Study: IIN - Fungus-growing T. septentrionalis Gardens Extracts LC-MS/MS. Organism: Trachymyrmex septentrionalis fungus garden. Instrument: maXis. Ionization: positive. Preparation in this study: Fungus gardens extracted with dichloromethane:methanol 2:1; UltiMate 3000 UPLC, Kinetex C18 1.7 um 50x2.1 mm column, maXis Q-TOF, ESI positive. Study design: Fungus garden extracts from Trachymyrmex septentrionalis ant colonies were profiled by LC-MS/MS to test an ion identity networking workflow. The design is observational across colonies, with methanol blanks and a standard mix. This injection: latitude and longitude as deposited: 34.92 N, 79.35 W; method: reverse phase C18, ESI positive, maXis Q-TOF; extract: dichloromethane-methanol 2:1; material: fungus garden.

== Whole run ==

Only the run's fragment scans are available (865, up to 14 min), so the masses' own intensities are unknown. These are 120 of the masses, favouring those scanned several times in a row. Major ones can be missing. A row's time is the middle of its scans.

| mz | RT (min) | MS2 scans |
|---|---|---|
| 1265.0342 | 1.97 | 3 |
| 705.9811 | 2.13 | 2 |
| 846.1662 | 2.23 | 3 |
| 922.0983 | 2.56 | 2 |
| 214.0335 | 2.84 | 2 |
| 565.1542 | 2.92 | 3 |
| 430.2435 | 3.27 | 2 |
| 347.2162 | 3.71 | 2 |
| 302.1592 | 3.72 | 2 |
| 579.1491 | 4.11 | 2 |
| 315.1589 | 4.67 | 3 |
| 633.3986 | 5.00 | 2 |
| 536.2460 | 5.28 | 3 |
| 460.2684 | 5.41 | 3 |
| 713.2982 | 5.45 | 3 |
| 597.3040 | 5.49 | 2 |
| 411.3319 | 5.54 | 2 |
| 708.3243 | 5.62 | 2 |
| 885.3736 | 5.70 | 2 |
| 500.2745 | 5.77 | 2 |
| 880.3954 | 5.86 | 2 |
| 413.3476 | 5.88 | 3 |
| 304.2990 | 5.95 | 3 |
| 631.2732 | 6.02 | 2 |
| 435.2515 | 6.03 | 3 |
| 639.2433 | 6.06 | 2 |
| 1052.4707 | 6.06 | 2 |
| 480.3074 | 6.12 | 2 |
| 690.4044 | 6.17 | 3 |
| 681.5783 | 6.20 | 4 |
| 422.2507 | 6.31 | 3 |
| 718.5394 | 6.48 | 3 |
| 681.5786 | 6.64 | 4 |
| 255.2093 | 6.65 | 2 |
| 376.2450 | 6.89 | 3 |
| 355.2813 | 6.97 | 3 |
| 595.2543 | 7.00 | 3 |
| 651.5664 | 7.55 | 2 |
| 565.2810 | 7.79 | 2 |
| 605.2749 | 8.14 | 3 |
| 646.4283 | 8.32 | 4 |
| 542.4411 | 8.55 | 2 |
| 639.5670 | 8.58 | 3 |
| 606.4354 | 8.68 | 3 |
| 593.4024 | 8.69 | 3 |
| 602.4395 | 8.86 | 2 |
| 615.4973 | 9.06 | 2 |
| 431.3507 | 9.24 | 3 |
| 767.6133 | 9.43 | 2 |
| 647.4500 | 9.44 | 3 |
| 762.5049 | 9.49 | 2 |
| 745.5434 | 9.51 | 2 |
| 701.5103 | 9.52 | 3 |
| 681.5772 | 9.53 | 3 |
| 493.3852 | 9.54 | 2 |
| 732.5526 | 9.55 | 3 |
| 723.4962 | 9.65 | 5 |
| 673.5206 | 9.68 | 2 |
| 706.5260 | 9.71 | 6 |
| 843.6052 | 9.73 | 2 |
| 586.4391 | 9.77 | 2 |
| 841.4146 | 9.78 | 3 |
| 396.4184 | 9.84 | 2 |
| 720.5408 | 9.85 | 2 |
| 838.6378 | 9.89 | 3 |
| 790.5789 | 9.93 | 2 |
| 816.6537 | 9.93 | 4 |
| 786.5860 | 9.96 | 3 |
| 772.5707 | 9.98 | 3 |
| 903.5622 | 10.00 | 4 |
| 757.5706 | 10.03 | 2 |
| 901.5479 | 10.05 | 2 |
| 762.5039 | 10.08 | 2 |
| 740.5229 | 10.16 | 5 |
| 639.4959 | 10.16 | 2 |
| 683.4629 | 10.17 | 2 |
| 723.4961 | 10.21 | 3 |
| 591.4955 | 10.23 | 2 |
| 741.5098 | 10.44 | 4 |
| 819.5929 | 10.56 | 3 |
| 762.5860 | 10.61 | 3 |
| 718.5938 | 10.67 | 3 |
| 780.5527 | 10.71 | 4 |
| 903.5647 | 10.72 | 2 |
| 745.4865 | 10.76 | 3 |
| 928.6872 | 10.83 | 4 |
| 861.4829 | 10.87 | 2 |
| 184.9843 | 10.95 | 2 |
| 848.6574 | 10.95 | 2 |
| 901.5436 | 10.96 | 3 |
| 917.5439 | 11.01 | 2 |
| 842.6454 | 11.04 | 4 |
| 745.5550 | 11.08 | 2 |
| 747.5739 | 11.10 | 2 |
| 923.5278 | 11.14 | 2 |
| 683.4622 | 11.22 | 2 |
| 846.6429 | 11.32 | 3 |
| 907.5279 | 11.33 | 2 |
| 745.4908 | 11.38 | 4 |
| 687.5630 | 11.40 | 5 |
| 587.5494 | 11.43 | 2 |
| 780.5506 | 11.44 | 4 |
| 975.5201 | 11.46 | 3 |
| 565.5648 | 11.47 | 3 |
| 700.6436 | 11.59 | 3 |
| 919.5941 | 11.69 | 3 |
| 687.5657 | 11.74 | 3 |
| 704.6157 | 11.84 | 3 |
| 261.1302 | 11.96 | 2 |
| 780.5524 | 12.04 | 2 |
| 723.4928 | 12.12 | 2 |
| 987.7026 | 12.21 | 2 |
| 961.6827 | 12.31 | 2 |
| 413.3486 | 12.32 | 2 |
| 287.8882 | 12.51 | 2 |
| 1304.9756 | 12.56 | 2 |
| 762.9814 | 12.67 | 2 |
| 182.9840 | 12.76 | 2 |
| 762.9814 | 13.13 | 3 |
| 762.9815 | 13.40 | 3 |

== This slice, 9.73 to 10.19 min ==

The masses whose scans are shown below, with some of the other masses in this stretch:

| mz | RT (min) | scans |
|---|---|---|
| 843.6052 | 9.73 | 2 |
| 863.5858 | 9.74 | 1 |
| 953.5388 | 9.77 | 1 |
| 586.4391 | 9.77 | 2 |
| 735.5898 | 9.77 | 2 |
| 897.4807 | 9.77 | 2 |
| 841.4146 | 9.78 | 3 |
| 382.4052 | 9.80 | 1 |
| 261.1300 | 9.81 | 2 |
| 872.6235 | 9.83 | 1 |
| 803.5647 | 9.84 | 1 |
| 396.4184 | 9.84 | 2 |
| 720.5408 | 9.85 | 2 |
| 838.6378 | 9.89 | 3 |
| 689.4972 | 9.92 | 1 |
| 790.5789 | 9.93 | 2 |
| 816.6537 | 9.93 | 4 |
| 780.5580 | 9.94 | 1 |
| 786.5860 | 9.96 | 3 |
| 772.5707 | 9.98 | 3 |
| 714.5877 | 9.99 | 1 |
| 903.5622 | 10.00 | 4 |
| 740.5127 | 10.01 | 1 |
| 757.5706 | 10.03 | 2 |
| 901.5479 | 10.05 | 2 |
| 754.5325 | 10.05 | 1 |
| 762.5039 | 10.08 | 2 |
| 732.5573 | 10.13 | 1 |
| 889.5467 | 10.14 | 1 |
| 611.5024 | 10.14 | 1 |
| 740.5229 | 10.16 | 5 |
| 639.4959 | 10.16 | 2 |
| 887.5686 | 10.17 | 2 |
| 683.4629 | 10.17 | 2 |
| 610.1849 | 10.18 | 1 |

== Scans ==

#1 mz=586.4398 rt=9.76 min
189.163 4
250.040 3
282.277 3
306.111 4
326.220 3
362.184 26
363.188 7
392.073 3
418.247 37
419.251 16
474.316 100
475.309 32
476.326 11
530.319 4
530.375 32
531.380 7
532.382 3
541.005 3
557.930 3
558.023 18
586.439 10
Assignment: Likely formula C36H60NO3P ([M+H]+, ion C36H61NO3P+). Confidence 0.79.
Chance of each structure for C36H60NO3P [M+H]+: CCCCN(CCCC)P(=O)(Oc1ccc(C(C)(C)C)cc1C(C)(C)C)Oc1ccc(C(C)(C)C)cc1C(C)(C)C (in silico) 0.11; CC(C)(C)c1cc(C(C)(C)C)c(OP(N)(=O)Oc2c(C(C)(C)C)cc(C(C)(C)C)cc2C(C)(C)C)c(C(C)(C)C)c1 (in silico) 0.03; not listed 0.86
Assigned peaks: 418.247: C24H37NO3P+; 474.316: C28H45NO3P+; 476.326: C28H47NO3P+; 530.375: C32H53NO3P+ (C4H8 lost); 586.439: C36H61NO3P+ precursor

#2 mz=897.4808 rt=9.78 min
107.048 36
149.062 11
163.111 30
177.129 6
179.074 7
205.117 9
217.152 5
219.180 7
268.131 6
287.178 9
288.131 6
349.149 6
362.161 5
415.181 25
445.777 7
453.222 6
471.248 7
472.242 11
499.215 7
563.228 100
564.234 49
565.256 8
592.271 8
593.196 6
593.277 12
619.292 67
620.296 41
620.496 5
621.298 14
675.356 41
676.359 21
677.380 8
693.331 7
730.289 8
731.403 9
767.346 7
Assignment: Tentative composition C53H69O12+. Confidence 0.57.
Chance of each structure for C53H68O12 [M+H]+: CC(C)(C)c1cc(CCC(=O)OCC(COC(=O)CCc2ccc(O)cc2)(COC(=O)CCc2ccc(O)cc2)COC(=O)CCc2cc(C(C)(C)C)c(O)c(C(C)(C)C)c2)ccc1O (in silico) 0.14; not listed 0.86
Assigned peaks: 163.111: C11H15O+; 177.129: C12H17O+; 287.178: C22H23+; 349.149: C15H25O9+; 415.181: C16H31O12+; 453.222: C34H29O+; 563.228: C32H35O9+; 565.256: C36H37O6+; 593.277: C34H41O9+; 619.292: C36H43O9+; 675.356: C40H51O9+; 677.380: C44H53O6+; 693.331: C39H49O11+; 731.403: C40H59O12+; 767.346: C45H51O11+

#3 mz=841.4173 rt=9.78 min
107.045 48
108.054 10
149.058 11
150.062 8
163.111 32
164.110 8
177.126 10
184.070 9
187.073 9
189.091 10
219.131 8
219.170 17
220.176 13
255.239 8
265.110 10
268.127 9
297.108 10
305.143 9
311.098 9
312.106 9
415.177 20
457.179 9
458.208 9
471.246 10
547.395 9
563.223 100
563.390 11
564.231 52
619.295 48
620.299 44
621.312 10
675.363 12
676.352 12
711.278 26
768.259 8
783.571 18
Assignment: Tentatively CC(C)(C)c1cc(CCC(=O)OCC(COC(=O)CCc2ccc(O)cc2)(COC(=O)CCc2ccc(O)cc2)COC(=O)CCc2ccc(O)cc2)cc(C(C)(C)C)c1O (C49H60O12, [M+H]+). Confidence 0.57. Likely class: Carboxylic acids and derivatives. A better scan would help confirm this.
Chance of each structure for C49H60O12 [M+H]+: CC(C)(C)c1cc(CCC(=O)OCC(COC(=O)CCc2ccc(O)cc2)(COC(=O)CCc2ccc(O)cc2)COC(=O)CCc2ccc(O)cc2)cc(C(C)(C)C)c1O 0.57; not listed 0.43
Assigned peaks: 149.058: C9H9O2+; 163.111: C11H15O+; 177.126: C12H17O+; 189.091: C12H13O2+; 311.098: C11H19O10+; 457.179: C32H25O3+; 471.246: C20H39O12+; 563.223: C32H35O9+; 619.295: C36H43O9+; 675.363: C44H51O6+; 711.278: C41H43O11+

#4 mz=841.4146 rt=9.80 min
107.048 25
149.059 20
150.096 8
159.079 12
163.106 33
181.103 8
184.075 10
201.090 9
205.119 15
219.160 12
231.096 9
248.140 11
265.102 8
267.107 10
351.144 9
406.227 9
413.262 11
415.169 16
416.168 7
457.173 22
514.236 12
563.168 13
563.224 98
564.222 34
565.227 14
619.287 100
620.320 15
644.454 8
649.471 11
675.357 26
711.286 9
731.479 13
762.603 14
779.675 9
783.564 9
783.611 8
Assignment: Tentatively CC(C)(C)c1cc(CCC(=O)OCC(COC(=O)CCc2ccc(O)cc2)(COC(=O)CCc2ccc(O)cc2)COC(=O)CCc2ccc(O)cc2)cc(C(C)(C)C)c1O (C49H60O12, [M+H]+). A better scan would help confirm this. Confidence 0.59.
Chance of each structure for C49H60O12 [M+H]+: CC(C)(C)c1cc(CCC(=O)OCC(COC(=O)CCc2ccc(O)cc2)(COC(=O)CCc2ccc(O)cc2)COC(=O)CCc2ccc(O)cc2)cc(C(C)(C)C)c1O 0.59; not listed 0.41
Assigned peaks: 107.048: C7H7O+; 149.059: C9H9O2+; 159.079: C11H11O+; 201.090: C13H13O2+; 219.160: C11H23O4+; 265.102: C21H13+; 267.107: C10H19O8+; 351.144: C18H23O7+; 415.169: C30H23O2+; 457.173: C21H29O11+; 563.224: C32H35O9+; 619.287: C36H43O9+; 675.357: C40H51O9+; 711.286: C41H43O11+

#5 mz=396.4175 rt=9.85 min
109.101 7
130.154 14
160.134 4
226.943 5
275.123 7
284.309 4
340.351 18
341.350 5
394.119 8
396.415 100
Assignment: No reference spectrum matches. No confident formula. Small ions: 160.134 C8H18NO2+, 109.101 C8H13+.

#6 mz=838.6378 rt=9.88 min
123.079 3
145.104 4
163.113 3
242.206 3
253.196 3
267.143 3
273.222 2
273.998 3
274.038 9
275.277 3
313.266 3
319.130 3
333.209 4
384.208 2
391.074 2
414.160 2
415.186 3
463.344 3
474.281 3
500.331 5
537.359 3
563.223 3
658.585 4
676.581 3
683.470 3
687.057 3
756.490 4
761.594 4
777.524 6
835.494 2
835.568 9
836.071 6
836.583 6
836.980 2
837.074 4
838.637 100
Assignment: Tentative composition C46H89NNaO10+. This ion alone may not settle the call.

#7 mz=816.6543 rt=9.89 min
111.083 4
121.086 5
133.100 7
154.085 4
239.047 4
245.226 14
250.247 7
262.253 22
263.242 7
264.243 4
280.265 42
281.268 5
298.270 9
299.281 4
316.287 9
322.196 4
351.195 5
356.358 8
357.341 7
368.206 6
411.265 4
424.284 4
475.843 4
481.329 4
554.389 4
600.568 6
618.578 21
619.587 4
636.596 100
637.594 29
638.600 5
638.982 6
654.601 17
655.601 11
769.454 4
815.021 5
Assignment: Tentatively the lipid HexCer 40:1;O4 (C46H89NO10, [M+H]+). Confidence 0.64.
Assigned peaks: 121.086: C5H13O3+; 154.085: C8H12NO2+; 245.226: C18H29+; 262.253: C18H32N+; 280.265: C18H34NO+; 351.195: C23H27O3+; 368.206: C19H30NO6+; 424.284: C27H38NO3+; 554.389: C27H56NO10+; 618.578: C40H76NO3+; 636.596: C40H78NO4+; 637.594: C44H77O2+; 654.601: C40H80NO5+; 655.601: C44H79O3+

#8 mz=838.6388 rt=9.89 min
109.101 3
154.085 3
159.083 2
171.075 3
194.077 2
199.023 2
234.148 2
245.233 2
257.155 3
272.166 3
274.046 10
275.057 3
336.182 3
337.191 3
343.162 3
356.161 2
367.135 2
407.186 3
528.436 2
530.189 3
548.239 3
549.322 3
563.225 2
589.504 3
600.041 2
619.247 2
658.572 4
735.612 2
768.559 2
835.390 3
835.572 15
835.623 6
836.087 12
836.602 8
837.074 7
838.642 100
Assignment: Elutes with scan 7, and the two masses fit one molecule, C46H89NO10, as [M+H]+ there and [M+Na]+ here. That would make the ion C46H89NNaO10+.

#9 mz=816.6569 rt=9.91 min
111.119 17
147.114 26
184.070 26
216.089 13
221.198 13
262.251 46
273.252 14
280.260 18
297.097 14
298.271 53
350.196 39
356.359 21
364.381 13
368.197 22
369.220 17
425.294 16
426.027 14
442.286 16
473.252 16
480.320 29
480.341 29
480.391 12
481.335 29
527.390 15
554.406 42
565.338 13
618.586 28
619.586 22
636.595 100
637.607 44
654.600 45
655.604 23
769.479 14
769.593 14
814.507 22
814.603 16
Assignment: Likely the lipid HexCer 40:1;O4 (C46H89NO10, [M+H]+). Confidence 0.75.
Assigned peaks: 262.251: C18H32N+; 297.097: C14H17O7+; 350.196: C19H28NO5+; 369.220: C27H29O+; 480.320: C23H46NO9+; 480.391: C25H54NO7+; 481.335: C24H49O9+; 527.390: C30H55O7+; 618.586: C40H76NO3+; 636.595: C40H78NO4+; 637.607: C41H81O4+; 654.600: C40H80NO5+; 655.604: C44H79O3+

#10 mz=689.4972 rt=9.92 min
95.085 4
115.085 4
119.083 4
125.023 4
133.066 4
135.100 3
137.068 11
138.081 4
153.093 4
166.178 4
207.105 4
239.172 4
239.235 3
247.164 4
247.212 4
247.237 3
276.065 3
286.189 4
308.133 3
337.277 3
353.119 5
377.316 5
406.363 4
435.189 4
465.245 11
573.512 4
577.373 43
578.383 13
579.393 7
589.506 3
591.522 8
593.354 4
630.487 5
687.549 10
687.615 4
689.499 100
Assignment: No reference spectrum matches. No confident formula. Mass differences fit H3PO4 to 591.522. Small ions: 135.100 C6H15O3+, 115.085 C5H11N2O+.

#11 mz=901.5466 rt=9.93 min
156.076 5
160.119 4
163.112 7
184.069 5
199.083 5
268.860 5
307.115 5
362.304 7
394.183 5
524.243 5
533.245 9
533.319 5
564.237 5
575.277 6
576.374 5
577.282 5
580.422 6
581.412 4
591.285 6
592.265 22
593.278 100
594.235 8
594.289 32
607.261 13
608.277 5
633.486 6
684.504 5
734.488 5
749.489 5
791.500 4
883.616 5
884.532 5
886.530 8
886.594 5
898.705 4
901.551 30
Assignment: Tentative composition C55H73N4O7+. Confidence 0.63. Likely class: Tetrapyrroles and derivatives.
Assigned peaks: 156.076: C6H10N3O2+; 163.112: C11H15O+; 362.304: C23H40NO2+; 533.245: C34H33N2O4+; 564.237: C35H34NO6+; 577.282: C35H37N4O4+; 592.265: C37H38NO6+; 593.278: C35H37N4O5+; 608.277: C36H38N3O6+; 791.500: C50H67N2O6+; 901.551: C55H73N4O7+ precursor

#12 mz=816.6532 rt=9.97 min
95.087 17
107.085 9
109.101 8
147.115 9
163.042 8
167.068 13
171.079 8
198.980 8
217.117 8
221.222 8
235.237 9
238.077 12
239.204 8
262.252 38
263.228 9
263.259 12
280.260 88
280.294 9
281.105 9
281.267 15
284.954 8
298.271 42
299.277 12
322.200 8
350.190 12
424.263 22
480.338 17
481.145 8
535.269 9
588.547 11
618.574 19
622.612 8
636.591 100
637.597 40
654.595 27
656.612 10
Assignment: Likely formula C46H89NO10 ([M+H]+, ion C46H90NO10+). Confidence 0.92.
Assigned peaks: 95.087: C7H11+; 107.085: C8H11+; 109.101: C8H13+; 171.079: C12H11O+; 262.252: C18H32N+; 322.200: C18H28NO4+; 622.612: C40H80NO3+; 636.591: C40H78NO4+

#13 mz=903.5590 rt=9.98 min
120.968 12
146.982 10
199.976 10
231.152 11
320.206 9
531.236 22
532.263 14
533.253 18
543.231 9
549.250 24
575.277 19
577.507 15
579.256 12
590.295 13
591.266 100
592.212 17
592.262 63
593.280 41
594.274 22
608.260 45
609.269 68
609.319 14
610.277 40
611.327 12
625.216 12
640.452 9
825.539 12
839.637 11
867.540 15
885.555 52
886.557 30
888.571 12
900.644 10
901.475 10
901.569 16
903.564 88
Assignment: Tentative composition C55H75N4O7+. Confidence 0.58. Likely class: Tetrapyrroles and derivatives.
Assigned peaks: 320.206: C15H30NO6+; 532.263: C34H34N3O3+; 543.231: C35H31N2O4+; 549.250: C33H33N4O4+; 579.256: C34H35N4O5+; 592.212: C34H30N3O7+; 593.280: C35H37N4O5+; 608.260: C37H38NO7+; 609.269: C35H37N4O6+; 609.319: C39H45O6+; 610.277: C37H40NO7+; 825.539: C51H73N2O7+ (C4H2N2 lost); 867.540: C55H71N4O5+ (2 H2O lost); 885.555: C55H73N4O6+ (H2O lost); 903.564: C55H75N4O7+ precursor

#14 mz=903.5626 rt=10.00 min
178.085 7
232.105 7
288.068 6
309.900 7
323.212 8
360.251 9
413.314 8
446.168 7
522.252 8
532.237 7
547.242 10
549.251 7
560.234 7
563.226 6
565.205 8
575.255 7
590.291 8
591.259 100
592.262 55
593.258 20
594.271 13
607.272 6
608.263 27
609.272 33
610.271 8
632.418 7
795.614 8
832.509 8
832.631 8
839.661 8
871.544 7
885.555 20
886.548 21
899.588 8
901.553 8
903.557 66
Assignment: Tentative composition C55H75N4O7+. Confidence 0.63.
Assigned peaks: 323.212: C21H27N2O+; 547.242: C31H35N2O7+; 549.251: C33H33N4O4+; 560.234: C31H34N3O7+; 563.226: C33H31N4O5+; 565.205: C32H29N4O6+; 575.255: C36H35N2O5+; 590.291: C38H40NO5+; 591.259: C35H35N4O5+; 607.272: C38H39O7+; 608.263: C37H38NO7+; 609.272: C35H37N4O6+; 632.418: C42H54N3O2+; 885.555: C55H73N4O6+ (H2O lost)

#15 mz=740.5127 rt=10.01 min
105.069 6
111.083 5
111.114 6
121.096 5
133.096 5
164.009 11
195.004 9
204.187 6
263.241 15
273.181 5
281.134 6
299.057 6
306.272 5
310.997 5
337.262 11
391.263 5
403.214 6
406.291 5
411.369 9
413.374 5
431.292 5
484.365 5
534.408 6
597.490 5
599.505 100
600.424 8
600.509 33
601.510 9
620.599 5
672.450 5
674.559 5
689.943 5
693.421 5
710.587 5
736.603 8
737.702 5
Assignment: Tentatively the lipid PE 34:1 (C39H76NO8P, [M+Na]+). This ion alone may not settle the call. Confidence 0.60.
Assigned peaks: 105.069: C8H9+; 273.181: C16H26NaO2+; 406.291: C22H41NNaO4+; 534.408: C30H58NNaO3P+

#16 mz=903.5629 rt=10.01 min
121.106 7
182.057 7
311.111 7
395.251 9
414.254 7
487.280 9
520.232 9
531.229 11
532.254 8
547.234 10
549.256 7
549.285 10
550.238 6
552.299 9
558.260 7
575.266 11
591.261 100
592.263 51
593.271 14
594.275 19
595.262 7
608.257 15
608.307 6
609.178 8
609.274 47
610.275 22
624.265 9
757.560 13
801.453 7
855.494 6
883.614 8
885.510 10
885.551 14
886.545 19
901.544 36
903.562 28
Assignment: Tentative composition C55H75N4O7+. Confidence 0.63.
Assigned peaks: 182.057: C7H8N3O3+; 414.254: C27H32N3O+; 520.232: C30H34NO7+; 531.229: C34H31N2O4+; 547.234: C33H31N4O4+; 549.256: C31H37N2O7+; 550.238: C33H32N3O5+; 575.266: C35H35N4O4+; 591.261: C35H35N4O5+; 593.271: C35H37N4O5+; 608.307: C37H42N3O5+; 609.274: C35H37N4O6+; 624.265: C36H38N3O7+; 885.551: C55H73N4O6+ (H2O lost); 903.562: C55H75N4O7+ precursor

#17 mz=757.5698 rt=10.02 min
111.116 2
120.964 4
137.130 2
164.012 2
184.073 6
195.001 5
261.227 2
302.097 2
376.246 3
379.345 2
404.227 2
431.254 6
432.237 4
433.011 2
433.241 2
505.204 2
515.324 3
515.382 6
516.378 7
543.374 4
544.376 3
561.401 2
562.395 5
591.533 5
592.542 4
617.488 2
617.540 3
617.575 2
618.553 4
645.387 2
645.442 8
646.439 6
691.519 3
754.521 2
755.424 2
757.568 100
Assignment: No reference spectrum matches. No confident formula. Small ions: 111.116 C8H15+.

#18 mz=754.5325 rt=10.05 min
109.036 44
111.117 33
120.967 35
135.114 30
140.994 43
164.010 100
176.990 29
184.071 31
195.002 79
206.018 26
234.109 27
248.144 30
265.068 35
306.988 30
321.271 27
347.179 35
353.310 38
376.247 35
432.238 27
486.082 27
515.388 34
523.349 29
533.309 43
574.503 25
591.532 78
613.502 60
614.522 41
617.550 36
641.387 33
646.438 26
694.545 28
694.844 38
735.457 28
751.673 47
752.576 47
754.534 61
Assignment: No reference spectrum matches. Formula candidates: C40H78NNaO8P+ 0.12. Small ions: 111.117 C8H15+.

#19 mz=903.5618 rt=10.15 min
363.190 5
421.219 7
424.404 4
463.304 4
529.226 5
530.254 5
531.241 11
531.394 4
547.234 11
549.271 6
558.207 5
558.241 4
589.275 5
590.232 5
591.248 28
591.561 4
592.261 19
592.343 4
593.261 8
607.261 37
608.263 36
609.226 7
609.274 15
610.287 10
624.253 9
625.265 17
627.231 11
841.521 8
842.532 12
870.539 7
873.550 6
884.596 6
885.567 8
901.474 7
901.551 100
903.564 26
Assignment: Tentative composition C55H75N4O7+. This spectrum alone may not be enough to confirm it. Confidence 0.62.
Assigned peaks: 363.190: C19H27N2O5+; 530.254: C32H36NO6+; 547.234: C33H31N4O4+; 558.241: C35H32N3O4+; 590.232: C35H32N3O6+; 591.248: C36H35N2O6+; 592.343: C39H46NO4+; 593.261: C36H37N2O6+; 608.263: C37H38NO7+; 609.274: C35H37N4O6+; 610.287: C36H40N3O6+; 625.265: C35H37N4O7+; 873.550: C54H73N4O6+ (CH2O lost); 903.564: C55H75N4O7+ precursor

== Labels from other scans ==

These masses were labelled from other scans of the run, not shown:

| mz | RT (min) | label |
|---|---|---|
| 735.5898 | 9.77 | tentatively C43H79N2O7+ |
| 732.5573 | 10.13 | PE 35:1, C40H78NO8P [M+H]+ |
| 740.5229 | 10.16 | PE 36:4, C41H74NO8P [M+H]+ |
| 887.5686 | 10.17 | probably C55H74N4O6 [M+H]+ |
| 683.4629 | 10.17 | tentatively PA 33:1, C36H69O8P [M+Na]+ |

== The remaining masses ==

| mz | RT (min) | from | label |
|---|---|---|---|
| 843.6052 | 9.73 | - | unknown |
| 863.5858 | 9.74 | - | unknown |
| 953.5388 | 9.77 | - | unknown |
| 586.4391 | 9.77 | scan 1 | probably C36H60NO3P [M+H]+ |
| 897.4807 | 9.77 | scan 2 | tentatively C53H69O12+ |
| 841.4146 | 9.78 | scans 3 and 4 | tentatively CC(C)(C)c1cc(CCC(=O)OCC(COC(=O)CCc2ccc(O)cc2)(COC(=O)CCc2ccc(O)cc2)COC(=O)CCc2ccc(O)cc2)cc(C(C)(C)C)c1O, C49H60O12 [M+H]+, usually a lab contaminant |
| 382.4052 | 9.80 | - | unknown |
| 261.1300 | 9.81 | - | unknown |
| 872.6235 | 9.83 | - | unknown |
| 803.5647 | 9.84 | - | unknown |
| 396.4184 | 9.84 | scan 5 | unknown |
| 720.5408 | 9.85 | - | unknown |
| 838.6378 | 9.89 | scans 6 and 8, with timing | probably [M+Na]+ of the molecule that gives 816.6537 (likely HexCer 40:1;O4) |
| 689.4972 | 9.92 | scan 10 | unknown |
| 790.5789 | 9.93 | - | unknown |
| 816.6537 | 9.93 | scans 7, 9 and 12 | likely HexCer 40:1;O4, C46H89NO10 [M+H]+ |
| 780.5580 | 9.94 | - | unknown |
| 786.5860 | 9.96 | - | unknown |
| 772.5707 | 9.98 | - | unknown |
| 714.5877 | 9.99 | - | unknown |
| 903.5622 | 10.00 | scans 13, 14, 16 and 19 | tentatively C55H75N4O7+ |
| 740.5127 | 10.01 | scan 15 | tentatively PE 34:1, C39H76NO8P [M+Na]+ |
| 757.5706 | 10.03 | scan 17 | unknown |
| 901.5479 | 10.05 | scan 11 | tentatively C55H73N4O7+ |
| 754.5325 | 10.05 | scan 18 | unknown |
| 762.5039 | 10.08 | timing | probably [M+Na]+ of the molecule that gives 740.5229 (PE 36:4) |
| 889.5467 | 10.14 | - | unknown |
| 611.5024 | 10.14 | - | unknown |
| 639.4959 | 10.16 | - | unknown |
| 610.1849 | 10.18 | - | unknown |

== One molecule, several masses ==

- At 9.93 min, 2 masses probably come from one molecule, likely HexCer 40:1;O4 (C46H89NO10): 816.6537 [M+H]+ and 838.6378 [M+Na]+.
- At 10.16 min, 2 masses probably come from one molecule, PE 36:4 (C41H74NO8P): 740.5229 [M+H]+ and 762.5039 [M+Na]+.